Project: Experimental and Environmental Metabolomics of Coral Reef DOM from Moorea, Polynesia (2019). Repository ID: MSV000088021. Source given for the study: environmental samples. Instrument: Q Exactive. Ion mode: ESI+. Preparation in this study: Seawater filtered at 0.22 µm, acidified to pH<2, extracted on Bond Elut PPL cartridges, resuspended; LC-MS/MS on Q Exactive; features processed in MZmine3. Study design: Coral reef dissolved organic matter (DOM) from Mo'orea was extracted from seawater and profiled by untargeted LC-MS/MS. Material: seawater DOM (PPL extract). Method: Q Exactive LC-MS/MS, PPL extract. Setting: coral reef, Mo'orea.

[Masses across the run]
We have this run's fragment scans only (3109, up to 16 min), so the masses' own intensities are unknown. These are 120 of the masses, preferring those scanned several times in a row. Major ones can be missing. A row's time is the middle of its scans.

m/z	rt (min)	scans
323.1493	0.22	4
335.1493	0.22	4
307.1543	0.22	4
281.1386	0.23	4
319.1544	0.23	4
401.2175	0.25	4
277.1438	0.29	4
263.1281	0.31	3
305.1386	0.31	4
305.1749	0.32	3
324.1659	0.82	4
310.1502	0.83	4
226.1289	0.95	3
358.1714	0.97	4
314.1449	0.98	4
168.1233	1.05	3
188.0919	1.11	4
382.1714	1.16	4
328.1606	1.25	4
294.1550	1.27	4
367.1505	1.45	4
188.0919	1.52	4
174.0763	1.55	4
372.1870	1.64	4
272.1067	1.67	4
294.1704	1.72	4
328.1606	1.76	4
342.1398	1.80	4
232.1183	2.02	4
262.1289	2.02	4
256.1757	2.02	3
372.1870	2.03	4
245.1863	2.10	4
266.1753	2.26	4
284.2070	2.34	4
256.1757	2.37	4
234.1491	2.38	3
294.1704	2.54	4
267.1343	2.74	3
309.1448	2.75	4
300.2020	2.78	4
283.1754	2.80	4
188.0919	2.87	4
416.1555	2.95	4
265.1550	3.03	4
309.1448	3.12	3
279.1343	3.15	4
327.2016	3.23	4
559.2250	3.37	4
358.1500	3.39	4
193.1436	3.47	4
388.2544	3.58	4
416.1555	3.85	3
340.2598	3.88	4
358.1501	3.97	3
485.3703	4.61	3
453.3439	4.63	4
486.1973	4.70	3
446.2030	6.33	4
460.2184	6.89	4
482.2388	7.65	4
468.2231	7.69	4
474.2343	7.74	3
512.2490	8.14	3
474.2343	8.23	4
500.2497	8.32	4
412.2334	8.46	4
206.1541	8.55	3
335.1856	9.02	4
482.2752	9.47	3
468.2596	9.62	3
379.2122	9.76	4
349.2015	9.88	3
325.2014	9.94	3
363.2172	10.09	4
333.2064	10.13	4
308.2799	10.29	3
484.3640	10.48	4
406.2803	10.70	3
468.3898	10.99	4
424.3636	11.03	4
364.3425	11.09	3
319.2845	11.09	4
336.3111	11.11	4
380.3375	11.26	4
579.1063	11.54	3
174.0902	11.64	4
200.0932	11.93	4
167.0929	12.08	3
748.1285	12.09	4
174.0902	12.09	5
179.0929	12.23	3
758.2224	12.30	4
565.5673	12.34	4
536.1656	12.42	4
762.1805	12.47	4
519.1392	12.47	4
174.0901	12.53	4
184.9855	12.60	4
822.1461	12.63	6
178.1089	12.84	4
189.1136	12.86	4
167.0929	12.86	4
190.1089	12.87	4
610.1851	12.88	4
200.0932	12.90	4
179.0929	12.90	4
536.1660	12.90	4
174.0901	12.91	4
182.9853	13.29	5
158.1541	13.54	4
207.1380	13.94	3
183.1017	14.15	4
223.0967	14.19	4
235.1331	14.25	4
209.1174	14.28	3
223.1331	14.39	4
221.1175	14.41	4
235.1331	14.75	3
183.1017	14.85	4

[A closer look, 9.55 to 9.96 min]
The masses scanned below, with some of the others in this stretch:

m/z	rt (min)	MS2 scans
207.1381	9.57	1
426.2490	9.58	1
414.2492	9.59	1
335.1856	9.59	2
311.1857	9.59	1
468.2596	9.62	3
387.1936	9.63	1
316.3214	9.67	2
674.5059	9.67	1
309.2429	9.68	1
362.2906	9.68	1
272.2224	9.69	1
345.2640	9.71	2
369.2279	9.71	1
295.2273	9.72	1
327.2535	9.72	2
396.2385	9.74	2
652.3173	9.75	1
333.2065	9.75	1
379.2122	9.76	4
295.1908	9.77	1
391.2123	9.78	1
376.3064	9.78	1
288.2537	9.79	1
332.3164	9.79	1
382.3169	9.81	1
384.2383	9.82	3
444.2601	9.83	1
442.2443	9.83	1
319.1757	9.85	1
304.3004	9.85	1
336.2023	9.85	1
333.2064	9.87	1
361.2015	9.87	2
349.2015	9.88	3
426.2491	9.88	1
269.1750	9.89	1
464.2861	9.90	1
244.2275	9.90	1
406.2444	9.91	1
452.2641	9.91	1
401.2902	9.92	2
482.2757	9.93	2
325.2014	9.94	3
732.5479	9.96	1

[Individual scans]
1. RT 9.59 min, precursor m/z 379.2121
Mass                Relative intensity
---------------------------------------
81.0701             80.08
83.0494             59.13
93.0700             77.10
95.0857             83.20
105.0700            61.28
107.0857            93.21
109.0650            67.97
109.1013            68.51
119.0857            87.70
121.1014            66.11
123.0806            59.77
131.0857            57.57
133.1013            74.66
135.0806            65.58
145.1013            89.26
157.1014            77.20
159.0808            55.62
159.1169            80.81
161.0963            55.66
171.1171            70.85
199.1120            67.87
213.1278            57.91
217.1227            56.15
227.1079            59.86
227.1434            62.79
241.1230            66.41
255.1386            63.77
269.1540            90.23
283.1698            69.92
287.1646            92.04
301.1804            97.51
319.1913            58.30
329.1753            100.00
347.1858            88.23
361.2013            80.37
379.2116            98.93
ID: The ion is C21H31O6+.
Peaks:
- 81.0701 = C6H9+
- 83.0494 = C5H7O+
- 93.0700 = C7H9+
- 95.0857 = C7H11+
- 105.0700 = C8H9+
- 107.0857 = C8H11+
- 109.0650 = C7H9O+
- 109.1013 = C8H13+
- 119.0857 = C9H11+
- 121.1014 = C9H13+
- 123.0806 = C8H11O+
- 131.0857 = C10H11+
- 133.1013 = C10H13+
- 135.0806 = C9H11O+
- 145.1013 = C11H13+
- 157.1014 = C12H13+
- 159.0808 = C11H11O+
- 159.1169 = C12H15+
- 161.0963 = C11H13O+
- 171.1171 = C13H15+
- 199.1120 = C14H15O+
- 213.1278 = C15H17O+
- 217.1227 = C14H17O2+
- 227.1434 = C16H19O+
- 269.1540 = C18H21O2+
- 283.1698 = C19H23O2+
- 287.1646 = C18H23O3+ (loss of C3H8O3)
- 301.1804 = C19H25O3+ (loss of C2H6O3)
- 319.1913 = C19H27O4+ (loss of C2H4O2)
- 329.1753 = C20H25O4+
- 347.1858 = C20H27O5+ (loss of CH4O)
- 361.2013 = C21H29O5+ (loss of H2O)
- 379.2116 = precursor

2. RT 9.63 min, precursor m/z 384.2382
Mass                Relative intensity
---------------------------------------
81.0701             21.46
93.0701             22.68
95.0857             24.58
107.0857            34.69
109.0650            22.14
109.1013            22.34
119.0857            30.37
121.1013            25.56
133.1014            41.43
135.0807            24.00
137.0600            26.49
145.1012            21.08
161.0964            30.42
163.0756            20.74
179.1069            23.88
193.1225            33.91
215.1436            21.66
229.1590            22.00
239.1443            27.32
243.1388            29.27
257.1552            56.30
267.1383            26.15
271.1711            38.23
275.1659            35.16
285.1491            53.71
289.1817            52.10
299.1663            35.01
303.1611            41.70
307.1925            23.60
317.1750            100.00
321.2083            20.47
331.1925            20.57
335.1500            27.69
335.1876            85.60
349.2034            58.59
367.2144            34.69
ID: Likely formula C20H30O6 ([M+NH4]+, ion C20H34NO6+).
Peaks:
- 81.0701 = C6H9+
- 93.0701 = C7H9+
- 95.0857 = C7H11+
- 107.0857 = C8H11+
- 109.0650 = C7H9O+
- 109.1013 = C8H13+
- 119.0857 = C9H11+
- 121.1013 = C9H13+
- 133.1014 = C10H13+
- 135.0807 = C9H11O+
- 137.0600 = C8H9O2+
- 145.1012 = C11H13+
- 161.0964 = C11H13O+
- 163.0756 = C10H11O2+
- 179.1069 = C11H15O2+
- 193.1225 = C12H17O2+
- 239.1443 = C17H19O+
- 267.1383 = C18H19O2+
- 285.1491 = C18H21O3+
- 317.1750 = C19H25O4+

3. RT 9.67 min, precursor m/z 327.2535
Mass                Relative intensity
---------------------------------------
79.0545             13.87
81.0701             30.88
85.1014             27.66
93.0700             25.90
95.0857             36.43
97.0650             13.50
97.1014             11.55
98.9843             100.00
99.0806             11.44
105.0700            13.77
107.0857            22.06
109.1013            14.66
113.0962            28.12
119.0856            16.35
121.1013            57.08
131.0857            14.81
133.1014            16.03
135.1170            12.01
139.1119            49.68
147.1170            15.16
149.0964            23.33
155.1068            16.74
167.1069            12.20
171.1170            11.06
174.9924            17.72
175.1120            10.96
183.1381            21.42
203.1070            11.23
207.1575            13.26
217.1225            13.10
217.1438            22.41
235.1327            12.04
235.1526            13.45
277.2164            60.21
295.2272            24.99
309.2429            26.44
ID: Likely formula C19H34O4 ([M+H]+, ion C19H35O4+). Likely class: Fatty Acyls.
Peaks:
- 79.0545 = C6H7+
- 81.0701 = C6H9+
- 85.1014 = C6H13+
- 93.0700 = C7H9+
- 95.0857 = C7H11+
- 97.0650 = C6H9O+
- 97.1014 = C7H13+
- 99.0806 = C6H11O+
- 105.0700 = C8H9+
- 107.0857 = C8H11+
- 109.1013 = C8H13+
- 113.0962 = C7H13O+
- 119.0856 = C9H11+
- 121.1013 = C9H13+
- 131.0857 = C10H11+
- 133.1014 = C10H13+
- 135.1170 = C10H15+
- 139.1119 = C9H15O+
- 147.1170 = C11H15+
- 149.0964 = C10H13O+
- 155.1068 = C9H15O2+
- 167.1069 = C10H15O2+
- 171.1170 = C13H15+
- 175.1120 = C12H15O+
- 183.1381 = C11H19O2+
- 217.1438 = C11H21O4+
- 277.2164 = C18H29O2+
- 295.2272 = C18H31O3+ (loss of CH4O)
- 309.2429 = C19H33O3+ (loss of H2O)

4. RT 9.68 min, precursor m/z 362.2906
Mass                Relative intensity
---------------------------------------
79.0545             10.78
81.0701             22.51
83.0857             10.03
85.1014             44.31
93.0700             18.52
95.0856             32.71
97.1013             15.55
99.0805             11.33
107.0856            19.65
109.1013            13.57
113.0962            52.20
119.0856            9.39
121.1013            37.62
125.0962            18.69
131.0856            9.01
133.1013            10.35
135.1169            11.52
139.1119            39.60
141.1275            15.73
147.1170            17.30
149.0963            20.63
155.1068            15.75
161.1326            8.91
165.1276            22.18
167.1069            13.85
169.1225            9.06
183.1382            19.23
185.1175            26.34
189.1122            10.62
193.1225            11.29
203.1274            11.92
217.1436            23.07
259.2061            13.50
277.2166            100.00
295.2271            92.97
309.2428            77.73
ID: Tentatively the lipid FA 18:1;O3 methyl ester (C19H36O5, [M+NH4]+).
Peaks:
- 79.0545 = C6H7+
- 81.0701 = C6H9+
- 83.0857 = C6H11+
- 85.1014 = C6H13+
- 93.0700 = C7H9+
- 95.0856 = C7H11+
- 97.1013 = C7H13+
- 99.0805 = C6H11O+
- 107.0856 = C8H11+
- 109.1013 = C8H13+
- 113.0962 = C7H13O+
- 119.0856 = C9H11+
- 121.1013 = C9H13+
- 125.0962 = C8H13O+
- 131.0856 = C10H11+
- 133.1013 = C10H13+
- 135.1169 = C10H15+
- 139.1119 = C9H15O+
- 141.1275 = C9H17O+
- 147.1170 = C11H15+
- 149.0963 = C10H13O+
- 155.1068 = C9H15O2+
- 161.1326 = C12H17+
- 165.1276 = C11H17O+
- 167.1069 = C10H15O2+
- 169.1225 = C10H17O2+
- 183.1382 = C11H19O2+
- 185.1175 = C10H17O3+
- 189.1122 = C9H17O4+
- 193.1225 = C12H17O2+
- 203.1274 = C10H19O4+
- 217.1436 = C11H21O4+
- 259.2061 = C18H27O+
- 277.2166 = C18H29O2+
- 295.2271 = C18H31O3+
- 309.2428 = C19H33O3+ (loss of 2 H2O + NH3)

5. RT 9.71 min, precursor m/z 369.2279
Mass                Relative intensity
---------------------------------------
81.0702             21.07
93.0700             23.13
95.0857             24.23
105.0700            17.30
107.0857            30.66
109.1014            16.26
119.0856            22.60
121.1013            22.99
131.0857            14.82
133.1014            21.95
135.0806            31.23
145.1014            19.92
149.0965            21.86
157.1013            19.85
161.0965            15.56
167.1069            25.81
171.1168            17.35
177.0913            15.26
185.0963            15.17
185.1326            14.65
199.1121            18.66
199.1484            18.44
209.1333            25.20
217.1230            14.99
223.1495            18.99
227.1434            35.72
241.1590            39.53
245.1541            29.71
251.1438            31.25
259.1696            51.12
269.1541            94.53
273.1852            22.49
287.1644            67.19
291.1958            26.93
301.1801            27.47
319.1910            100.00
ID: Likely formula C20H32O6 ([M+H]+, ion C20H33O6+).
Peaks:
- 81.0702 = C6H9+
- 93.0700 = C7H9+
- 95.0857 = C7H11+
- 105.0700 = C8H9+
- 107.0857 = C8H11+
- 109.1014 = C8H13+
- 119.0856 = C9H11+
- 121.1013 = C9H13+
- 131.0857 = C10H11+
- 133.1014 = C10H13+
- 135.0806 = C9H11O+
- 145.1014 = C11H13+
- 149.0965 = C10H13O+
- 157.1013 = C12H13+
- 161.0965 = C11H13O+
- 167.1069 = C10H15O2+
- 171.1168 = C13H15+
- 177.0913 = C11H13O2+
- 185.0963 = C13H13O+
- 185.1326 = C14H17+
- 199.1121 = C14H15O+
- 199.1484 = C15H19+
- 241.1590 = C17H21O+
- 251.1438 = C18H19O+
- 259.1696 = C17H23O2+
- 269.1541 = C18H21O2+
- 273.1852 = C18H25O2+
- 287.1644 = C18H23O3+
- 291.1958 = C18H27O3+ (loss of C2H6O3)
- 301.1801 = C19H25O3+
- 319.1910 = C19H27O4+

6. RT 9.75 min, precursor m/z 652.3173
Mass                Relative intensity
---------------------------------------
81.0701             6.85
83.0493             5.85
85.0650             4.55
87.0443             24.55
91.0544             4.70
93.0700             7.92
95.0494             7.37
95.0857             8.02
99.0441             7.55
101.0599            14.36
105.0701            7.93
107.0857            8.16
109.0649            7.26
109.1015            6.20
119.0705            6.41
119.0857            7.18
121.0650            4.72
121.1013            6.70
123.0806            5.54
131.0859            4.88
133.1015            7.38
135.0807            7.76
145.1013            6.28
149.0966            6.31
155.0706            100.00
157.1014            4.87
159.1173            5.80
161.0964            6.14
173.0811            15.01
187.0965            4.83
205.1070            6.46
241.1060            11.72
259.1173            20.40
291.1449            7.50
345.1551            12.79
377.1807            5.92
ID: Likely formula C29H46O15 ([M+NH4]+, ion C29H50NO15+). Likely class: Carboxylic acids and derivatives.
Peaks:
- 81.0701 = C6H9+
- 83.0493 = C5H7O+
- 85.0650 = C5H9O+
- 87.0443 = C4H7O2+
- 91.0544 = C7H7+
- 93.0700 = C7H9+
- 95.0494 = C6H7O+
- 95.0857 = C7H11+
- 99.0441 = C5H7O2+
- 101.0599 = C5H9O2+
- 105.0701 = C8H9+
- 107.0857 = C8H11+
- 109.0649 = C7H9O+
- 109.1015 = C8H13+
- 119.0705 = C5H11O3+
- 119.0857 = C9H11+
- 121.0650 = C8H9O+
- 121.1013 = C9H13+
- 123.0806 = C8H11O+
- 131.0859 = C10H11+
- 133.1015 = C10H13+
- 135.0807 = C9H11O+
- 145.1013 = C11H13+
- 149.0966 = C10H13O+
- 155.0706 = C8H11O3+
- 157.1014 = C12H13+
- 159.1173 = C12H15+
- 161.0964 = C11H13O+
- 173.0811 = C8H13O4+
- 187.0965 = C9H15O4+
- 205.1070 = C9H17O5+
- 259.1173 = C12H19O6+
- 291.1449 = C13H23O7+
- 345.1551 = C16H25O8+
- 377.1807 = C17H29O9+

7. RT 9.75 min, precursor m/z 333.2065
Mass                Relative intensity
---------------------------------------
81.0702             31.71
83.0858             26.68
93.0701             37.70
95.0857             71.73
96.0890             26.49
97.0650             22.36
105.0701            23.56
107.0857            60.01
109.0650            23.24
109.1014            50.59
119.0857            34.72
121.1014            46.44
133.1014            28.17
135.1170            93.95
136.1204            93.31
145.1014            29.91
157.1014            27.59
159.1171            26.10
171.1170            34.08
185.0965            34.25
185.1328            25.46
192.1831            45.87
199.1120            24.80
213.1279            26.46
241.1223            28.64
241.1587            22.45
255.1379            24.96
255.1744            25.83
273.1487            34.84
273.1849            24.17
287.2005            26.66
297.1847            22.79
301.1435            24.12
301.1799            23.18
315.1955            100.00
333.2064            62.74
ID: Appears at about the same time as scan 5, and the two masses fit one molecule, C20H32O6, as [M+H]+ there and [M+H-2H2O]+ here. The ion is then C20H29O4+.
Peaks:
- 81.0702 = C6H9+
- 83.0858 = C6H11+
- 93.0701 = C7H9+
- 95.0857 = C7H11+
- 97.0650 = C6H9O+
- 105.0701 = C8H9+
- 107.0857 = C8H11+
- 109.0650 = C7H9O+
- 109.1014 = C8H13+
- 119.0857 = C9H11+
- 121.1014 = C9H13+
- 133.1014 = C10H13+
- 135.1170 = C10H15+
- 145.1014 = C11H13+
- 157.1014 = C12H13+
- 159.1171 = C12H15+
- 171.1170 = C13H15+
- 185.0965 = C13H13O+
- 185.1328 = C14H17+
- 199.1120 = C14H15O+
- 213.1279 = C15H17O+
- 241.1587 = C17H21O+ (loss of C3H8O3)
- 255.1379 = C17H19O2+
- 255.1744 = C18H23O+ (loss of C2H6O3)
- 273.1487 = C17H21O3+ (loss of C3H8O)
- 273.1849 = C18H25O2+ (loss of C2H4O2)
- 287.2005 = C19H27O2+ (loss of CH2O2)
- 297.1847 = C20H25O2+ (loss of 2 H2O)
- 301.1799 = C19H25O3+ (loss of CH4O)
- 315.1955 = C20H27O3+ (loss of H2O)
- 333.2064 = precursor

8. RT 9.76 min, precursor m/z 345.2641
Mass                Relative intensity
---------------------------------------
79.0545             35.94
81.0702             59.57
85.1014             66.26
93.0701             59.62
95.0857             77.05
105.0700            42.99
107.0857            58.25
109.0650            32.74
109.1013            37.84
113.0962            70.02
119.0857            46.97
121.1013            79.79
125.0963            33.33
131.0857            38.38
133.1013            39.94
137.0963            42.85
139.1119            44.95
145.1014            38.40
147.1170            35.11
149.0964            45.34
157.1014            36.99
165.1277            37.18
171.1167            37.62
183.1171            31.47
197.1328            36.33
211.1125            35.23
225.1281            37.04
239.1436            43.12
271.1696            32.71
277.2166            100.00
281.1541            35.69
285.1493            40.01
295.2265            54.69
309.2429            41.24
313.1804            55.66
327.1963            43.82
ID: Elutes with scan 4, and the two masses fit one molecule, C19H36O5, as [M+NH4]+ there and [M+H]+ here. Tentatively the lipid FA 18:1;O3 methyl ester (C19H36O5, [M+H]+).
Peaks:
- 79.0545 = C6H7+
- 81.0702 = C6H9+
- 85.1014 = C6H13+
- 93.0701 = C7H9+
- 95.0857 = C7H11+
- 105.0700 = C8H9+
- 107.0857 = C8H11+
- 109.0650 = C7H9O+
- 109.1013 = C8H13+
- 113.0962 = C7H13O+
- 119.0857 = C9H11+
- 121.1013 = C9H13+
- 125.0963 = C8H13O+
- 131.0857 = C10H11+
- 133.1013 = C10H13+
- 137.0963 = C9H13O+
- 139.1119 = C9H15O+
- 145.1014 = C11H13+
- 147.1170 = C11H15+
- 149.0964 = C10H13O+
- 157.1014 = C12H13+
- 165.1277 = C11H17O+
- 171.1167 = C13H15+
- 183.1171 = C14H15+
- 277.2166 = C18H29O2+
- 295.2265 = C18H31O3+
- 309.2429 = C19H33O3+ (loss of 2 H2O)

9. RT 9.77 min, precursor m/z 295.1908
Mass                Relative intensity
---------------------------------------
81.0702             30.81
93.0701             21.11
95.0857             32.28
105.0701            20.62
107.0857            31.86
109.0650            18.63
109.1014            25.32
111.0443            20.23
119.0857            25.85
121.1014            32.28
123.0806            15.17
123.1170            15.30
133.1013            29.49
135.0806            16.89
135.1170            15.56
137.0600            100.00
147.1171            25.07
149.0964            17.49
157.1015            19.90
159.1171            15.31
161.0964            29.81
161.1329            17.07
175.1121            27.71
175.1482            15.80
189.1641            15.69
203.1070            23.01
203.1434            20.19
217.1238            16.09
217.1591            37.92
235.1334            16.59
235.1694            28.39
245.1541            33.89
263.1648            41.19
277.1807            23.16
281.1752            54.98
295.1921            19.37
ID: Likely formula C17H26O4 ([M+H]+, ion C17H27O4+).
Peaks:
- 81.0702 = C6H9+
- 93.0701 = C7H9+
- 95.0857 = C7H11+
- 105.0701 = C8H9+
- 107.0857 = C8H11+
- 109.0650 = C7H9O+
- 109.1014 = C8H13+
- 111.0443 = C6H7O2+
- 119.0857 = C9H11+
- 121.1014 = C9H13+
- 123.0806 = C8H11O+
- 123.1170 = C9H15+
- 133.1013 = C10H13+
- 135.0806 = C9H11O+
- 135.1170 = C10H15+
- 137.0600 = C8H9O2+
- 147.1171 = C11H15+
- 149.0964 = C10H13O+
- 157.1015 = C12H13+
- 159.1171 = C12H15+
- 161.0964 = C11H13O+
- 161.1329 = C12H17+
- 175.1121 = C12H15O+
- 175.1482 = C13H19+
- 189.1641 = C14H21+
- 203.1434 = C14H19O+ (loss of C3H8O3)
- 217.1591 = C15H21O+ (loss of C2H6O3)
- 235.1334 = C14H19O3+ (loss of C3H8O)
- 235.1694 = C15H23O2+ (loss of C2H4O2)
- 245.1541 = C16H21O2+
- 263.1648 = C16H23O3+ (loss of CH4O)
- 277.1807 = C17H25O3+ (loss of H2O)
- 281.1752 = C16H25O4+ (loss of CH2)
- 295.1921 = precursor

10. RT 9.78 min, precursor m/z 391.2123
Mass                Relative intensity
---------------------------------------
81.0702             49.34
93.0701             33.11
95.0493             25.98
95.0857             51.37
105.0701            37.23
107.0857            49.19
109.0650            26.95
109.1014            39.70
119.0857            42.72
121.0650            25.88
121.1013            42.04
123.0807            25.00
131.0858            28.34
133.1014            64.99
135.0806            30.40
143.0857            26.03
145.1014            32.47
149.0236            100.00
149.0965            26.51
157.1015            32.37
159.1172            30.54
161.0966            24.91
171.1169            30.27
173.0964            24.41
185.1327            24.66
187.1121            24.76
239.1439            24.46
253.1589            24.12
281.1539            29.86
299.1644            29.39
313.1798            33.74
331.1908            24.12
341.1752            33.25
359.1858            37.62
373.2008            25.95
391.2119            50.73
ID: The ion is C22H31O6+.
Peaks:
- 81.0702 = C6H9+
- 93.0701 = C7H9+
- 95.0493 = C6H7O+
- 95.0857 = C7H11+
- 105.0701 = C8H9+
- 107.0857 = C8H11+
- 109.0650 = C7H9O+
- 109.1014 = C8H13+
- 119.0857 = C9H11+
- 121.0650 = C8H9O+
- 121.1013 = C9H13+
- 123.0807 = C8H11O+
- 131.0858 = C10H11+
- 133.1014 = C10H13+
- 135.0806 = C9H11O+
- 143.0857 = C11H11+
- 145.1014 = C11H13+
- 149.0236 = C8H5O3+
- 149.0965 = C10H13O+
- 157.1015 = C12H13+
- 159.1172 = C12H15+
- 161.0966 = C11H13O+
- 171.1169 = C13H15+
- 173.0964 = C12H13O+
- 185.1327 = C14H17+
- 187.1121 = C13H15O+
- 239.1439 = C17H19O+
- 253.1589 = C18H21O+
- 281.1539 = C19H21O2+
- 299.1644 = C19H23O3+ (loss of C3H8O3)
- 313.1798 = C20H25O3+ (loss of C2H6O3)
- 331.1908 = C20H27O4+ (loss of C2H4O2)
- 341.1752 = C21H25O4+
- 359.1858 = C21H27O5+ (loss of CH4O)
- 373.2008 = C22H29O5+ (loss of H2O)
- 391.2119 = precursor

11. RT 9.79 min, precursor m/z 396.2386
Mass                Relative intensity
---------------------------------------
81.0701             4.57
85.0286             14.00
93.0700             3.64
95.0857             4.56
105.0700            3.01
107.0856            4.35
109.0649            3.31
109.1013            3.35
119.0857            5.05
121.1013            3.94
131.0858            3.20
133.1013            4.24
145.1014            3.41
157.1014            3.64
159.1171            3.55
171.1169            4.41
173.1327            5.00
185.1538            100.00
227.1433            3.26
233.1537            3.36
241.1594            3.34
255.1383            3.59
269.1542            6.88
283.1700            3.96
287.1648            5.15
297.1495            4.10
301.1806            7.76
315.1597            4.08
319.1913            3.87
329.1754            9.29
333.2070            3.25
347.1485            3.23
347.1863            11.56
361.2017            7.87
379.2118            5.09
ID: Likely formula C21H30O6 ([M+NH4]+, ion C21H34NO6+).
Peaks:
- 81.0701 = C6H9+
- 85.0286 = C4H5O2+
- 95.0857 = C7H11+
- 107.0856 = C8H11+
- 119.0857 = C9H11+
- 133.1013 = C10H13+
- 171.1169 = C13H15+
- 173.1327 = C13H17+
- 185.1538 = C11H21O2+
- 269.1542 = C18H21O2+
- 287.1648 = C18H23O3+
- 297.1495 = C19H21O3+
- 301.1806 = C19H25O3+
- 315.1597 = C19H23O4+
- 329.1754 = C20H25O4+
- 347.1863 = C20H27O5+
- 361.2017 = C21H29O5+ (loss of H2O + NH3)
- 379.2118 = C21H31O6+ (loss of NH3)

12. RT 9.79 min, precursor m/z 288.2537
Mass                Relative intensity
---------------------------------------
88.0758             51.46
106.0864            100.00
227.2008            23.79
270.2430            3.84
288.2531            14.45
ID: Lauryl diethanolamide, CCCCCCCCCCCC(=O)N(CCO)CCO or a close isomer (C16H33NO3, [M+H]+). Likely class: Fatty Acyls.
Candidates for C16H33NO3 [M+H]+, with the chance of each:
- Lauryl diethanolamide, CCCCCCCCCCCC(=O)N(CCO)CCO (10%)
- none of these (90%)
Peaks:
- 88.0758 = C4H10NO+
- 106.0864 = C4H12NO2+
- 227.2008 = C14H27O2+ (loss of C2H7NO)
- 288.2531 = precursor

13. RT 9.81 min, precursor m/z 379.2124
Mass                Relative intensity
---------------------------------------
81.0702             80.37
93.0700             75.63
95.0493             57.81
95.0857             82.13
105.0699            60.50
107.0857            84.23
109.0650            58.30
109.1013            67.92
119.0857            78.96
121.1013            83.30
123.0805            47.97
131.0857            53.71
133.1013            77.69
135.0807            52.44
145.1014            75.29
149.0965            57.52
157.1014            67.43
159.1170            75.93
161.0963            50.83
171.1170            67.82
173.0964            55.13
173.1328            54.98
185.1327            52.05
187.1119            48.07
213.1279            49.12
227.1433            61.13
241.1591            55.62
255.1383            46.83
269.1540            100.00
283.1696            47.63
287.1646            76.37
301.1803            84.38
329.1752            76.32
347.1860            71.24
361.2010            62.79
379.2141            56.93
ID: Comes out with scan 11, and the two masses fit one molecule, C21H30O6, as [M+NH4]+ there and [M+H]+ here. The ion is then C21H31O6+.
Peaks:
- 81.0702 = C6H9+
- 93.0700 = C7H9+
- 95.0493 = C6H7O+
- 95.0857 = C7H11+
- 105.0699 = C8H9+
- 107.0857 = C8H11+
- 109.0650 = C7H9O+
- 109.1013 = C8H13+
- 119.0857 = C9H11+
- 121.1013 = C9H13+
- 123.0805 = C8H11O+
- 131.0857 = C10H11+
- 133.1013 = C10H13+
- 135.0807 = C9H11O+
- 145.1014 = C11H13+
- 149.0965 = C10H13O+
- 157.1014 = C12H13+
- 159.1170 = C12H15+
- 161.0963 = C11H13O+
- 171.1170 = C13H15+
- 173.0964 = C12H13O+
- 173.1328 = C13H17+
- 185.1327 = C14H17+
- 187.1119 = C13H15O+
- 213.1279 = C15H17O+
- 227.1433 = C16H19O+
- 241.1591 = C17H21O+
- 269.1540 = C18H21O2+
- 283.1696 = C19H23O2+
- 287.1646 = C18H23O3+ (loss of C3H8O3)
- 301.1803 = C19H25O3+ (loss of C2H6O3)
- 329.1752 = C20H25O4+
- 347.1860 = C20H27O5+ (loss of CH4O)
- 361.2010 = C21H29O5+ (loss of H2O)
- 379.2141 = precursor

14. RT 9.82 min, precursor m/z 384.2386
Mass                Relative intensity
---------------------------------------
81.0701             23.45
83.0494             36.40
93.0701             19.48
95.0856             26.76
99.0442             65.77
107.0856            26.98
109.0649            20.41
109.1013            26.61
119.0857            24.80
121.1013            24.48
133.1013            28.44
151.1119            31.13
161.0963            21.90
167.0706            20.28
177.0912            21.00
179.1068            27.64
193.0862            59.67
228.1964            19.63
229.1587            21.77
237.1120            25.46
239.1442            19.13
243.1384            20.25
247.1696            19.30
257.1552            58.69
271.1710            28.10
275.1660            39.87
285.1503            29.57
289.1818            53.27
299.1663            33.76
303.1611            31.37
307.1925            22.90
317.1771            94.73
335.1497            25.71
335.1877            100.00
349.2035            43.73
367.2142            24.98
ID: Likely formula C20H30O6 ([M+NH4]+, ion C20H34NO6+).
Peaks:
- 81.0701 = C6H9+
- 83.0494 = C5H7O+
- 93.0701 = C7H9+
- 95.0856 = C7H11+
- 99.0442 = C5H7O2+
- 107.0856 = C8H11+
- 109.0649 = C7H9O+
- 109.1013 = C8H13+
- 119.0857 = C9H11+
- 121.1013 = C9H13+
- 133.1013 = C10H13+
- 151.1119 = C10H15O+
- 161.0963 = C11H13O+
- 167.0706 = C9H11O3+
- 177.0912 = C11H13O2+
- 179.1068 = C11H15O2+
- 193.0862 = C11H13O3+
- 228.1964 = C13H26NO2+
- 237.1120 = C13H17O4+
- 239.1442 = C17H19O+
- 247.1696 = C16H23O2+

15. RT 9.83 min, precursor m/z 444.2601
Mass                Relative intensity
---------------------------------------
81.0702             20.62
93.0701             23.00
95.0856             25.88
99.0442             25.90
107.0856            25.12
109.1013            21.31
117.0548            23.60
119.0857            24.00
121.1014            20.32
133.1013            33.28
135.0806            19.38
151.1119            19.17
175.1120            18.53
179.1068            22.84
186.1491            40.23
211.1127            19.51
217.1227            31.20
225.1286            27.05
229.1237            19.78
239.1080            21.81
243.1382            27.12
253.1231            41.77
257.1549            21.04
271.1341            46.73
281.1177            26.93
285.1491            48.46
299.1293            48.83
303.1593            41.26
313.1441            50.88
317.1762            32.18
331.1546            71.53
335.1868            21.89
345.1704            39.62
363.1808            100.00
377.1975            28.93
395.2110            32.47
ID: The ion is C22H38NO8+. This ion alone may not settle the call.
Peaks:
- 81.0702 = C6H9+
- 93.0701 = C7H9+
- 95.0856 = C7H11+
- 99.0442 = C5H7O2+
- 107.0856 = C8H11+
- 109.1013 = C8H13+
- 117.0548 = C5H9O3+
- 119.0857 = C9H11+
- 121.1014 = C9H13+
- 133.1013 = C10H13+
- 135.0806 = C9H11O+
- 151.1119 = C10H15O+
- 175.1120 = C12H15O+
- 179.1068 = C11H15O2+
- 186.1491 = C10H20NO2+
- 211.1127 = C15H15O+
- 217.1227 = C14H17O2+
- 225.1286 = C16H17O+
- 243.1382 = C16H19O2+
- 313.1441 = C19H21O4+
- 331.1546 = C19H23O5+
- 335.1868 = C19H27O5+
- 345.1704 = C20H25O5+
- 363.1808 = C20H27O6+
- 377.1975 = C21H29O6+

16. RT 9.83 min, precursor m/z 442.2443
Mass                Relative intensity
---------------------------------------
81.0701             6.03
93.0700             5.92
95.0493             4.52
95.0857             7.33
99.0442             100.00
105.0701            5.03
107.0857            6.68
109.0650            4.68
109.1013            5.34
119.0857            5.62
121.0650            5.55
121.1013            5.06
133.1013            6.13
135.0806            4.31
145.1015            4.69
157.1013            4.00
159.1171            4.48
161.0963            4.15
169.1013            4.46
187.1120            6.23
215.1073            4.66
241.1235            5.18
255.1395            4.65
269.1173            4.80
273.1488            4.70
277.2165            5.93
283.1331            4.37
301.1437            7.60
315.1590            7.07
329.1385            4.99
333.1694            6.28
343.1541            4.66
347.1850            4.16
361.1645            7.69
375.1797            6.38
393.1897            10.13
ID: Tentative composition C22H36NO8+.
Peaks:
- 81.0701 = C6H9+
- 93.0700 = C7H9+
- 95.0493 = C6H7O+
- 95.0857 = C7H11+
- 99.0442 = C5H7O2+
- 105.0701 = C8H9+
- 107.0857 = C8H11+
- 109.0650 = C7H9O+
- 109.1013 = C8H13+
- 119.0857 = C9H11+
- 121.0650 = C8H9O+
- 121.1013 = C9H13+
- 133.1013 = C10H13+
- 135.0806 = C9H11O+
- 145.1015 = C11H13+
- 157.1013 = C12H13+
- 159.1171 = C12H15+
- 161.0963 = C11H13O+
- 169.1013 = C13H13+
- 187.1120 = C13H15O+
- 215.1073 = C14H15O2+
- 241.1235 = C16H17O2+
- 277.2165 = C18H29O2+
- 315.1590 = C19H23O4+
- 329.1385 = C19H21O5+
- 333.1694 = C19H25O5+
- 343.1541 = C20H23O5+
- 347.1850 = C20H27O5+
- 361.1645 = C20H25O6+
- 375.1797 = C21H27O6+

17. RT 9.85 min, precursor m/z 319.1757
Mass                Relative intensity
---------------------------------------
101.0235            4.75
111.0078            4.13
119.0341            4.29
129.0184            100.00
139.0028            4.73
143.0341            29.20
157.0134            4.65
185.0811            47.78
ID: Likely formula C15H26O7 ([M+H]+, ion C15H27O7+). Likely class: Carboxylic acids and derivatives.
Candidates for C15H26O7 [M+H]+, with the chance of each:
- CCCCOC(=O)CC(O)(CC(=O)OCCCC)C(=O)OC (in silico) (12%)
- CCCCOC(=O)CC(O)(CC(=O)OC)C(=O)OCCCC (in silico) (7%)
- CCCCOC(CC(=O)OC)(CC(=O)OCCC)C(=O)OC (3%)
- none of these (78%)
Peaks:
- 101.0235 = C4H5O3+
- 111.0078 = C5H3O3+
- 119.0341 = C4H7O4+
- 129.0184 = C5H5O4+
- 143.0341 = C6H7O4+
- 157.0134 = C6H5O5+
- 185.0811 = C9H13O4+

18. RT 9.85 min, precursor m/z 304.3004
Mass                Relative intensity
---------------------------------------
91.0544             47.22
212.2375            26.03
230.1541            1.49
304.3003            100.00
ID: Benzododecinium, CCCCCCCCCCCC[N+](C)(C)Cc1ccccc1 or a close isomer (C21H38N, [M]+). Likely class: Benzene and substituted derivatives.
Peaks:
- 91.0544 = C7H7+
- 212.2375 = C14H30N+ (loss of C7H8)
- 304.3003 = precursor

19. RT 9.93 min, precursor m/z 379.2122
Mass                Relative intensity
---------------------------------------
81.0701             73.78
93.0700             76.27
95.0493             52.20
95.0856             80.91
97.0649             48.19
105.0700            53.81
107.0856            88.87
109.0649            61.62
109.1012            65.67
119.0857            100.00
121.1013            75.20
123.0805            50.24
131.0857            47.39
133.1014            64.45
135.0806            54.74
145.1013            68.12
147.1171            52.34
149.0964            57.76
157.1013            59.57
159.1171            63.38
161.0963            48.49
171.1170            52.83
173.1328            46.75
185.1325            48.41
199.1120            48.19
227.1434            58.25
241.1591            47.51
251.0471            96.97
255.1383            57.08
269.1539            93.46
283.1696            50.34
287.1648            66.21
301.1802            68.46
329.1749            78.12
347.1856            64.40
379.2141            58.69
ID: Elutes with scan 11, and the two masses fit one molecule, C21H30O6, as [M+NH4]+ there and [M+H]+ here. So this ion is probably C21H31O6+.
Peaks:
- 81.0701 = C6H9+
- 93.0700 = C7H9+
- 95.0493 = C6H7O+
- 95.0856 = C7H11+
- 97.0649 = C6H9O+
- 105.0700 = C8H9+
- 107.0856 = C8H11+
- 109.0649 = C7H9O+
- 109.1012 = C8H13+
- 119.0857 = C9H11+
- 121.1013 = C9H13+
- 123.0805 = C8H11O+
- 131.0857 = C10H11+
- 133.1014 = C10H13+
- 135.0806 = C9H11O+
- 145.1013 = C11H13+
- 147.1171 = C11H15+
- 149.0964 = C10H13O+
- 157.1013 = C12H13+
- 159.1171 = C12H15+
- 161.0963 = C11H13O+
- 171.1170 = C13H15+
- 173.1328 = C13H17+
- 185.1325 = C14H17+
- 199.1120 = C14H15O+
- 227.1434 = C16H19O+
- 241.1591 = C17H21O+
- 269.1539 = C18H21O2+
- 283.1696 = C19H23O2+
- 287.1648 = C18H23O3+ (loss of C3H8O3)
- 301.1802 = C19H25O3+ (loss of C2H6O3)
- 329.1749 = C20H25O4+
- 347.1856 = C20H27O5+ (loss of CH4O)
- 379.2141 = precursor

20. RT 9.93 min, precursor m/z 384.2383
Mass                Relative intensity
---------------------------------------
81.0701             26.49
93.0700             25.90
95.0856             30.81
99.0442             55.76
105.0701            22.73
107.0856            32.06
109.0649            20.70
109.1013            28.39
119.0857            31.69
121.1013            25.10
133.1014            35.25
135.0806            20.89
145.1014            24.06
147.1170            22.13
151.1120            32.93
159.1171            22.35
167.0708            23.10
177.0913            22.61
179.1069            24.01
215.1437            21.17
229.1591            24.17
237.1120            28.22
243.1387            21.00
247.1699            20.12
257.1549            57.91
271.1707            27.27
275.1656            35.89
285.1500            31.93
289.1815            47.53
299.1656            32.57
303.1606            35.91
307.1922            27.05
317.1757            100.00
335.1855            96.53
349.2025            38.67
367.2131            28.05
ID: Likely formula C20H30O6 ([M+NH4]+, ion C20H34NO6+).
Peaks:
- 81.0701 = C6H9+
- 93.0700 = C7H9+
- 95.0856 = C7H11+
- 99.0442 = C5H7O2+
- 105.0701 = C8H9+
- 107.0856 = C8H11+
- 109.0649 = C7H9O+
- 109.1013 = C8H13+
- 119.0857 = C9H11+
- 121.1013 = C9H13+
- 133.1014 = C10H13+
- 135.0806 = C9H11O+
- 145.1014 = C11H13+
- 147.1170 = C11H15+
- 151.1120 = C10H15O+
- 159.1171 = C12H15+
- 167.0708 = C9H11O3+
- 177.0913 = C11H13O2+
- 179.1069 = C11H15O2+
- 237.1120 = C13H17O4+
- 247.1699 = C16H23O2+
- 257.1549 = C17H21O2+
- 317.1757 = C19H25O4+
- 335.1855 = C19H27O5+
- 349.2025 = C20H29O5+ (loss of H2O + NH3)
- 367.2131 = C20H31O6+ (loss of NH3)

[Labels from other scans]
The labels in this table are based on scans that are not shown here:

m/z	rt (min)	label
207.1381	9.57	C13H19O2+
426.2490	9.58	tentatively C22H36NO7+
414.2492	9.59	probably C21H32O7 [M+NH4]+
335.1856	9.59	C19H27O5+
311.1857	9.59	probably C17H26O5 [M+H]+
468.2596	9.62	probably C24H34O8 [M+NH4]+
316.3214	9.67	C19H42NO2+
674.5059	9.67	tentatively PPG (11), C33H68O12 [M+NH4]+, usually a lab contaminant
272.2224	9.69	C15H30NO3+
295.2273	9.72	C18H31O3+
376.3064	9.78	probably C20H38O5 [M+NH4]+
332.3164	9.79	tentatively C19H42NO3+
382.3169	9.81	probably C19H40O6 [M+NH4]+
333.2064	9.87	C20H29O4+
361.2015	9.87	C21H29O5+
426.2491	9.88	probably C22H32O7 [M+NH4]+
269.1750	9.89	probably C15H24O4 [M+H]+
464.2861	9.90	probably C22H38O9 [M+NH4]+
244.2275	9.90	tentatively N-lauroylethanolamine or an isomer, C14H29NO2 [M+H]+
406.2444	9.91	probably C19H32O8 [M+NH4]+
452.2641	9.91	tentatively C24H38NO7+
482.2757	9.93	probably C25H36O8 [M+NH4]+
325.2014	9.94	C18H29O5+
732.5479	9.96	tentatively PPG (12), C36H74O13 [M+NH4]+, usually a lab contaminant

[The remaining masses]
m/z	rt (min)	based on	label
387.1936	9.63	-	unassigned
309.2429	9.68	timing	probably [M+H-2H2O]+ of the molecule that gives 345.2640 (tentatively FA 18:1;O3 methyl ester)
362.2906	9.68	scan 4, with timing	probably [M+NH4]+ of the molecule that gives 345.2640 (tentatively FA 18:1;O3 methyl ester)
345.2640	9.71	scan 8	tentatively FA 18:1;O3 methyl ester, C19H36O5 [M+H]+
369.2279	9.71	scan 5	probably C20H32O6 [M+H]+
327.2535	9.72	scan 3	probably C19H34O4 [M+H]+
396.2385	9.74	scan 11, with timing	probably [M+NH4]+ of the molecule that gives 379.2122 (C21H30O6)
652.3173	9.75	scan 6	probably C29H46O15 [M+NH4]+
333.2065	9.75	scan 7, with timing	probably [M+H-2H2O]+ of the molecule that gives 369.2279 (C20H32O6)
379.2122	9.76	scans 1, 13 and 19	probably C21H30O6 [M+H]+
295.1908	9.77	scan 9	probably C17H26O4 [M+H]+
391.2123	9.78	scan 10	C22H31O6+
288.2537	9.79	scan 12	Lauryl diethanolamide or an isomer, C16H33NO3 [M+H]+, usually a lab contaminant
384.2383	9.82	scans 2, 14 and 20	probably C20H30O6 [M+NH4]+
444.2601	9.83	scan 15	probably C22H38NO8+
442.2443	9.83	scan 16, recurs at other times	tentatively C22H36NO8+ (perhaps background, or a peak's tail)
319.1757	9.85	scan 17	probably C15H26O7 [M+H]+
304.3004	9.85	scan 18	Benzododecinium or an isomer, C21H38N [M]+, usually a lab contaminant
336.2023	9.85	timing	probably [M+NH4]+ of the molecule that gives 319.1757 (C15H26O7)
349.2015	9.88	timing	probably [M+H-H2O]+ of the molecule that gives 384.2383 (C20H30O6)
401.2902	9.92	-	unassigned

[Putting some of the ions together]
- At 9.71 min, 3 masses probably come from one molecule, tentatively FA 18:1;O3 methyl ester (C19H36O5): 345.2640 [M+H]+, 362.2906 [M+NH4]+ and 309.2429 [M+H-2H2O]+.
- At 9.71 min, 2 masses probably come from one molecule, C20H32O6: 369.2279 [M+H]+ and 333.2065 [M+H-2H2O]+.
- At 9.76 min, 2 masses probably come from one molecule, C21H30O6: 379.2122 [M+H]+ and 396.2385 [M+NH4]+.
- At 9.82 min, 2 masses probably come from one molecule, C20H30O6: 384.2383 [M+NH4]+ and 349.2015 [M+H-H2O]+.
- At 9.85 min, 2 masses probably come from one molecule, C15H26O7: 319.1757 [M+H]+ and 336.2023 [M+NH4]+.